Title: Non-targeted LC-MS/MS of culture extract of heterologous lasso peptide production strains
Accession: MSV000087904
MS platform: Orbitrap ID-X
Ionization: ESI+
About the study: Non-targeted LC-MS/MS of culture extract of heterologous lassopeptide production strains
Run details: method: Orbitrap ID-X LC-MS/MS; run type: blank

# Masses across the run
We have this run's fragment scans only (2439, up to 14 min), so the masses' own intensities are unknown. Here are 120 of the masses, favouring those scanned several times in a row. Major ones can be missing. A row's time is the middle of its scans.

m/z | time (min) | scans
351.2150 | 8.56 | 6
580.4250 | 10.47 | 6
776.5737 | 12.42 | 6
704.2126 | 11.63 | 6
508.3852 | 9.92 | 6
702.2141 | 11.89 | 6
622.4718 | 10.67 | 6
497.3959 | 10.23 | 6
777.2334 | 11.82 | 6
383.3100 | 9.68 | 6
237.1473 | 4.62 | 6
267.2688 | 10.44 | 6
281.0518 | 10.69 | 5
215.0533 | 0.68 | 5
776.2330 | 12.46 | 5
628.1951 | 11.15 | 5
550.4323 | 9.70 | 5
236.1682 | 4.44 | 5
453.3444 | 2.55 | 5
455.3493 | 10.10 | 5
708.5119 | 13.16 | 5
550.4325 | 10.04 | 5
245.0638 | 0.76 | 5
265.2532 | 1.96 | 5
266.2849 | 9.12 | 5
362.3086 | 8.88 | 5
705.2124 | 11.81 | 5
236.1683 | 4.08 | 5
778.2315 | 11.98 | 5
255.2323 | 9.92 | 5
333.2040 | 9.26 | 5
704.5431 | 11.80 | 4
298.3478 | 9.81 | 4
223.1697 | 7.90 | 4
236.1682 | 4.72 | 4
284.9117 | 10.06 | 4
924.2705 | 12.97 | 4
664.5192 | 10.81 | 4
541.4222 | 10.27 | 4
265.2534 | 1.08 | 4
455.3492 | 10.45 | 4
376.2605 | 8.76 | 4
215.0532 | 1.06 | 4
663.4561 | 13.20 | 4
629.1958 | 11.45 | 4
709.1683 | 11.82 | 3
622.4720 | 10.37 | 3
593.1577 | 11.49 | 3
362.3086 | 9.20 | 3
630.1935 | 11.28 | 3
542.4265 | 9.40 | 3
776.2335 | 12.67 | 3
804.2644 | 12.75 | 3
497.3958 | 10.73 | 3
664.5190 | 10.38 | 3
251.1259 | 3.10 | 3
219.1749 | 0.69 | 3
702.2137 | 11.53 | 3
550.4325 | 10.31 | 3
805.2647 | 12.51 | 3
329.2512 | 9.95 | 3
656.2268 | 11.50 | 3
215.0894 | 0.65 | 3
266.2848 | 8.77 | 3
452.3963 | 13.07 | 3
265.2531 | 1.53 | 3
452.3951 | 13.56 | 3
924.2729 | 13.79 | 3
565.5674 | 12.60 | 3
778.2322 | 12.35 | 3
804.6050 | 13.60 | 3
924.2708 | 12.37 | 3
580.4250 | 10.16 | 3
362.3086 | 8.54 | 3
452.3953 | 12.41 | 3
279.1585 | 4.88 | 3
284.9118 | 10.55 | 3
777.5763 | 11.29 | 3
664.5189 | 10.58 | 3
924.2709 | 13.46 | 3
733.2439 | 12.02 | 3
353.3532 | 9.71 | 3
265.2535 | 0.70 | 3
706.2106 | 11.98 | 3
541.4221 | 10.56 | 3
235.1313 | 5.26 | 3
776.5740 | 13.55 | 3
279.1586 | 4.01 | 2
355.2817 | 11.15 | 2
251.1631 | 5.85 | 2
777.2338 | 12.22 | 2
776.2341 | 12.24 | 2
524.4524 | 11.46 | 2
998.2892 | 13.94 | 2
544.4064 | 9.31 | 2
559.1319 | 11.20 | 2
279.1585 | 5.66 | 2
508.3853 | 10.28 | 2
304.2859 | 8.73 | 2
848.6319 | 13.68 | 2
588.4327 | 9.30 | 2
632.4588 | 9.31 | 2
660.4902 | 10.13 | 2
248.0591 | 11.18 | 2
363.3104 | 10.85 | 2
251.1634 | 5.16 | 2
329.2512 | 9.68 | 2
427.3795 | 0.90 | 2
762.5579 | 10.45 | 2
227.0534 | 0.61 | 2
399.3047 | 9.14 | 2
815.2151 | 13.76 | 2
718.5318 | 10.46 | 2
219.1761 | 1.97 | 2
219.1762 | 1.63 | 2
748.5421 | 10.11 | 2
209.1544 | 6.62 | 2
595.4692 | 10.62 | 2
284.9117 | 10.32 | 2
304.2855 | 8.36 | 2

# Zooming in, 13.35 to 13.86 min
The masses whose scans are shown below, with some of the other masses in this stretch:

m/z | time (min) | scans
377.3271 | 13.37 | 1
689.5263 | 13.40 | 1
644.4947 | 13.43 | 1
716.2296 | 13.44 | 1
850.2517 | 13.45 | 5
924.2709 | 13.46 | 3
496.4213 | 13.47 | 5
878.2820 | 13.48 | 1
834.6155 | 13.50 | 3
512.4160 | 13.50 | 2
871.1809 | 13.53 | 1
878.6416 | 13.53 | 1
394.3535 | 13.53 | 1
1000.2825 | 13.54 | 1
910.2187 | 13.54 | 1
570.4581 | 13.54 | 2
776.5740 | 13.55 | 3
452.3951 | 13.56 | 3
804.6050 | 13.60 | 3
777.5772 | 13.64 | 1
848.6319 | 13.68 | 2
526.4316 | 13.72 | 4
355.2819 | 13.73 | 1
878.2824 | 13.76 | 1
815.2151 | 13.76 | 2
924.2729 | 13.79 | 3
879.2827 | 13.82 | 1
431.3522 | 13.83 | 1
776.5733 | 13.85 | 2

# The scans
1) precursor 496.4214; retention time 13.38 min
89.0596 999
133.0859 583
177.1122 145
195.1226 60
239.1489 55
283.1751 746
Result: Ion C26H58NO7+, likely [M+NH4]+ of C26H54O7; structure open. Class: Organooxygen compounds.
Peaks: 195.1226 C8H19O5+ | 239.1489 C10H23O6+ | 283.1751 C12H27O7+

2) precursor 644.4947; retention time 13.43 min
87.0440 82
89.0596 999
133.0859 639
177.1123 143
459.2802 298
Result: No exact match. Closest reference: Polidocanol, CCCCCCCCCCCCOCCOCCOCCOCCOCCOCCOCCOCCOCCO ([M+NH4]+ 600.4681), shifted by +44.0262 (+C2H4O). Likely C32H66O11, observed as [M+NH4]+. Treat the relationship as a lead only.
Peaks: 87.0440 C4H7O2+ | 89.0596 C4H9O2+ | 177.1123 C8H17O4+ | 459.2802 C20H43O11+

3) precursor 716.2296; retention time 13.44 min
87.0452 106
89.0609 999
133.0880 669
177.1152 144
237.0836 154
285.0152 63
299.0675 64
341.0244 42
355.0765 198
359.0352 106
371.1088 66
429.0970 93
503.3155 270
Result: Likely siloxane background ion. A better scan would help confirm this.

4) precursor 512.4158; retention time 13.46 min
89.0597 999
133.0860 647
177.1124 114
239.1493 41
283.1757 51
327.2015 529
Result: Ion C26H58NO8+, likely [M+NH4]+ of C26H54O8; structure open. Class: Organooxygen compounds.
Peaks: 89.0597 C4H9O2+ | 177.1124 C8H17O4+ | 239.1493 C10H23O6+ | 283.1757 C12H27O7+ | 327.2015 C14H31O8+

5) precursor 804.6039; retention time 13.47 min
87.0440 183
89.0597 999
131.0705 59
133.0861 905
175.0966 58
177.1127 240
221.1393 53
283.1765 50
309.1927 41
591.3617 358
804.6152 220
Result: Tentative composition C40H86NO14+. Class: Organooxygen compounds.
Possible structures for C40H82O14 [M+NH4]+ (probability): CCCCCCCCCCCCCCOCCOCCOCCOCCOCCOCCOCCOCCOCCOCCOCCOCCOCCO, p=0.42 | not listed, p=0.58
Peaks: 87.0440 C4H7O2+ | 89.0597 C4H9O2+ | 131.0705 C6H11O3+ | 175.0966 C8H15O4+ | 177.1127 C8H17O4+ | 221.1393 C10H21O5+ | 283.1765 C12H27O7+ | 591.3617 C26H55O14+

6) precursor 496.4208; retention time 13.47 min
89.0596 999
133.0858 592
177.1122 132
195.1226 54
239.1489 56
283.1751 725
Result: Ion C26H58NO7+, likely [M+NH4]+ of C26H54O7; structure open. Class: Organooxygen compounds.
Peaks: 195.1226 C8H19O5+ | 239.1489 C10H23O6+ | 283.1751 C12H27O7+

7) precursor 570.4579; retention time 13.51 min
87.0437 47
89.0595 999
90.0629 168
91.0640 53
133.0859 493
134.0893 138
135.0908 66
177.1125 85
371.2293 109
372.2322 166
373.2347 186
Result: Ion C29H64NO9+, likely [M+NH4]+ of C29H60O9; structure open. Class: Organooxygen compounds.
Possible structures for C29H60O9 [M+NH4]+ (probability): CCCCCCCCCCCC(C)OCCOCCOCCOCCOCCOCCOCCOCCO, p=0.26 | CCCCCCCCCCCCCOCCOCCOCCOCCOCCOCCOCCOCCO, p=0.14 | CCCCCCCCCCC(CC)OCCOCCOCCOCCOCCOCCOCCOCCO (in silico), p=0.04 | CCCCCCC(CCCCCC)OCCOCCOCCOCCOCCOCCOCCOCCO (in silico), p=0.03 | not listed, p=0.53
Peaks: 87.0437 C4H7O2+ | 89.0595 C4H9O2+ | 177.1125 C8H17O4+ | 371.2293 C16H35O9+

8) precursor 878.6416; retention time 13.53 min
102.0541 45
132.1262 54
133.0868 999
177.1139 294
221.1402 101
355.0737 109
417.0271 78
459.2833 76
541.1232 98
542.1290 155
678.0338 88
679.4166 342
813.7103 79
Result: Tentative composition C43H92NO16+.
Peaks: 177.1139 C11H15NO+• | 221.1402 C13H19NO2+•

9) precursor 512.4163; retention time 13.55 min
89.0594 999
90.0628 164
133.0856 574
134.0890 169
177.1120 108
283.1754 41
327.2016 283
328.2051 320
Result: Ion C26H58NO8+, likely [M+NH4]+ of C26H54O8; structure open. Class: Organooxygen compounds.
Peaks: 89.0594 C4H9O2+ | 177.1120 C8H17O4+ | 283.1754 C12H27O7+ | 327.2016 C14H31O8+

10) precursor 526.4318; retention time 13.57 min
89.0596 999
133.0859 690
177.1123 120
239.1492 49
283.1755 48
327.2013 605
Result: Ion C27H60NO8+, likely [M+NH4]+ of C27H56O8; structure open. Class: Organooxygen compounds.
Possible structures for C27H56O8 [M+NH4]+ (probability): CCCCCCCCCCCCCOCCOCCOCCOCCOCCOCCOCCO, p=0.19 | CCCCCCCCCCCC(C)OCCOCCOCCOCCOCCOCCOCCO (in silico), p=0.10 | not listed, p=0.71
Peaks: 239.1492 C10H23O6+ | 283.1755 C12H27O7+ | 327.2013 C14H31O8+

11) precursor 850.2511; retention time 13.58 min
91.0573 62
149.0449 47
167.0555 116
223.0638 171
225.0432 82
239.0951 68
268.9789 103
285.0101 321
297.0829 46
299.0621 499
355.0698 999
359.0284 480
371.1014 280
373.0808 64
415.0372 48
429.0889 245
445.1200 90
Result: Likely siloxane background ion.

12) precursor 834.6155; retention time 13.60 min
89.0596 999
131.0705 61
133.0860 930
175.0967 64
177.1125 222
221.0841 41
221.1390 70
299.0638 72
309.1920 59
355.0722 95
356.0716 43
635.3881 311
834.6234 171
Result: Ion C41H88NO15+, likely [M+NH4]+ of C41H84O15; structure open. Class: Organooxygen compounds. A better scan would help confirm this.
Possible structures for C41H84O15 [M+NH4]+ (probability): CCCCCCCCCCCCCOCCOCCOCCOCCOCCOCCOCCOCCOCCOCCOCCOCCOCCOCCO, p=0.35 | CC(C)CCCCCCCCCCOCCOCCOCCOCCOCCOCCOCCOCCOCCOCCOCCOCCOCCOCCO, p=0.03 | not listed, p=0.62
Peaks: 89.0596 C4H9O2+ | 131.0705 C6H11O3+ | 175.0967 C8H15O4+ | 177.1125 C8H17O4+ | 221.1390 C10H21O5+ | 309.1920 C14H29O7+ | 635.3881 C28H59O15+ | 834.6234 C41H88NO15+ (precursor)

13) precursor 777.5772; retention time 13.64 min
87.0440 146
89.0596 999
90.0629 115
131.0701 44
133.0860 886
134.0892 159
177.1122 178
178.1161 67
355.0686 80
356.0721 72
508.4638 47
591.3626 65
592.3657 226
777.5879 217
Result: By mass alone: 89.0596 C4H9O2+, 87.0440 C4H7O2+. Possible markers: 89.0596 (polyethylene glycol unit).

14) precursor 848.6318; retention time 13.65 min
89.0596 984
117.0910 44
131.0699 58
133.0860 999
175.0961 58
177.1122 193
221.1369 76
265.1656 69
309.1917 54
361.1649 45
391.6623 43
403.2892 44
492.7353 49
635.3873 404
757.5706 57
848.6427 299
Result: Tentative composition C42H90NO15+.
Possible structures for C42H86O15 [M+NH4]+ (probability): CCCCCCCCCCCCCCOCCOCCOCCOCCOCCOCCOCCOCCOCCOCCOCCOCCOCCOCCO, p=0.46 | not listed, p=0.54
Peaks: 89.0596 C4H9O2+ | 117.0910 C6H13O2+ | 131.0699 C6H11O3+ | 175.0961 C8H15O4+ | 177.1122 C8H17O4+ | 221.1369 C10H21O5+ | 265.1656 C12H25O6+ | 309.1917 C14H29O7+ | 361.1649 C20H25O6+ | 635.3873 C28H59O15+

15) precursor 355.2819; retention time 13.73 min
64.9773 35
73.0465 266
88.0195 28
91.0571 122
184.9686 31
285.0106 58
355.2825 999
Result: Likely siloxane background ion.

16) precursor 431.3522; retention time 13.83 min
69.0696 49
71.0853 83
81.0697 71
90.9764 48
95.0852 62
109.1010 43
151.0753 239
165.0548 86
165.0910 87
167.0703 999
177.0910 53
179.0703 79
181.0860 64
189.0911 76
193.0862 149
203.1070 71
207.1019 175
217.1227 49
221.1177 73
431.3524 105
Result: Ion C28H47O3+, likely [M+H]+ of C28H46O3; structure open. Class: Prenol lipids.
Possible structures for C28H46O3 [M+H]+ (probability): CC(=CCC1=C(O)C(C)=C(C)C(=O)C1=O)CCCC(C)CCCC(C)CCCC(C)C, p=0.25 | CC1=C(C)C2=C(CCC(C)(CCCC(C)CCCC(C)CCCC(C)C)O2)C(=O)C1=O, p=0.19 | 2-hexadecyl-2,7,8-trimethyl-3,4-dihydrochromene-5,6-dione, CCCCCCCCCCCCCCCCC1(C)CCC2=C(O1)C(C)=C(C)C(=O)C2=O, p=0.03 | not listed, p=0.53
Peaks: 69.0696 C5H9+ | 71.0853 C5H11+ | 81.0697 C6H9+ | 95.0852 C7H11+ | 109.1010 C8H13+ | 151.0753 C9H11O2+ | 165.0548 C9H9O3+ | 165.0910 C10H13O2+ | 167.0703 C9H11O3+ | 177.0910 C11H13O2+ | 179.0703 C10H11O3+ | 181.0860 C10H13O3+ | 189.0911 C12H13O2+ | 193.0862 C11H13O3+ | 203.1070 C13H15O2+ | 207.1019 C12H15O3+ | 217.1227 C14H17O2+ | 221.1177 C13H17O3+ | 431.3524 C28H47O3+ (precursor)

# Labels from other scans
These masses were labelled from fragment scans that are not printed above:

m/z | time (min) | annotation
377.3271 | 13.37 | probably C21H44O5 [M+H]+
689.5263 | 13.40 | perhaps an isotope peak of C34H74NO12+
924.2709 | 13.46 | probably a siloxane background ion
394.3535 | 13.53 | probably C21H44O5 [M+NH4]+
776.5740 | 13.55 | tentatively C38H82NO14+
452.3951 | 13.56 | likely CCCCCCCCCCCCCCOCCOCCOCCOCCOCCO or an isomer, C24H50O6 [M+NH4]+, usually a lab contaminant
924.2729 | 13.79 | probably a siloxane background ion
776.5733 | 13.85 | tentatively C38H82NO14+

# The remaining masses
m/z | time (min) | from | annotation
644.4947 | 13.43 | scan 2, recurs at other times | probably C32H66O11 [M+NH4]+ (perhaps background, or a peak's tail)
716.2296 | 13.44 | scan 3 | probably a siloxane background ion
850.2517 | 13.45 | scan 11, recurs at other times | probably a siloxane background ion (perhaps background, or a peak's tail)
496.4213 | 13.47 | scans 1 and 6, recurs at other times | probably C26H54O7 [M+NH4]+ (perhaps background, or a peak's tail)
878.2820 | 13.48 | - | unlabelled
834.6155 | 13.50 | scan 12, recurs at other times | probably C41H84O15 [M+NH4]+ (perhaps background, or a peak's tail)
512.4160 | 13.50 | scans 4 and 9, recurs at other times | probably C26H54O8 [M+NH4]+ (perhaps background, or a peak's tail)
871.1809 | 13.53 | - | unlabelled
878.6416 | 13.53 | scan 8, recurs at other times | tentatively C43H92NO16+ (perhaps background, or a peak's tail)
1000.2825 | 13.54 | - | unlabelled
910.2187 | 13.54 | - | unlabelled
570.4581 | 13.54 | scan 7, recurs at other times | probably C29H60O9 [M+NH4]+ (perhaps background, or a peak's tail)
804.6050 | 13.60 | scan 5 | tentatively C40H86NO14+
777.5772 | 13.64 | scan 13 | unlabelled
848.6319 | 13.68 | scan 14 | tentatively C42H90NO15+
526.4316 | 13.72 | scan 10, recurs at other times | probably C27H56O8 [M+NH4]+ (perhaps background, or a peak's tail)
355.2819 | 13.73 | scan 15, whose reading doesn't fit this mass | unlabelled
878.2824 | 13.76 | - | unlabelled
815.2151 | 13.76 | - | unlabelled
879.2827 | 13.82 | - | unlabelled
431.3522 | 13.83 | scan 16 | probably C28H46O3 [M+H]+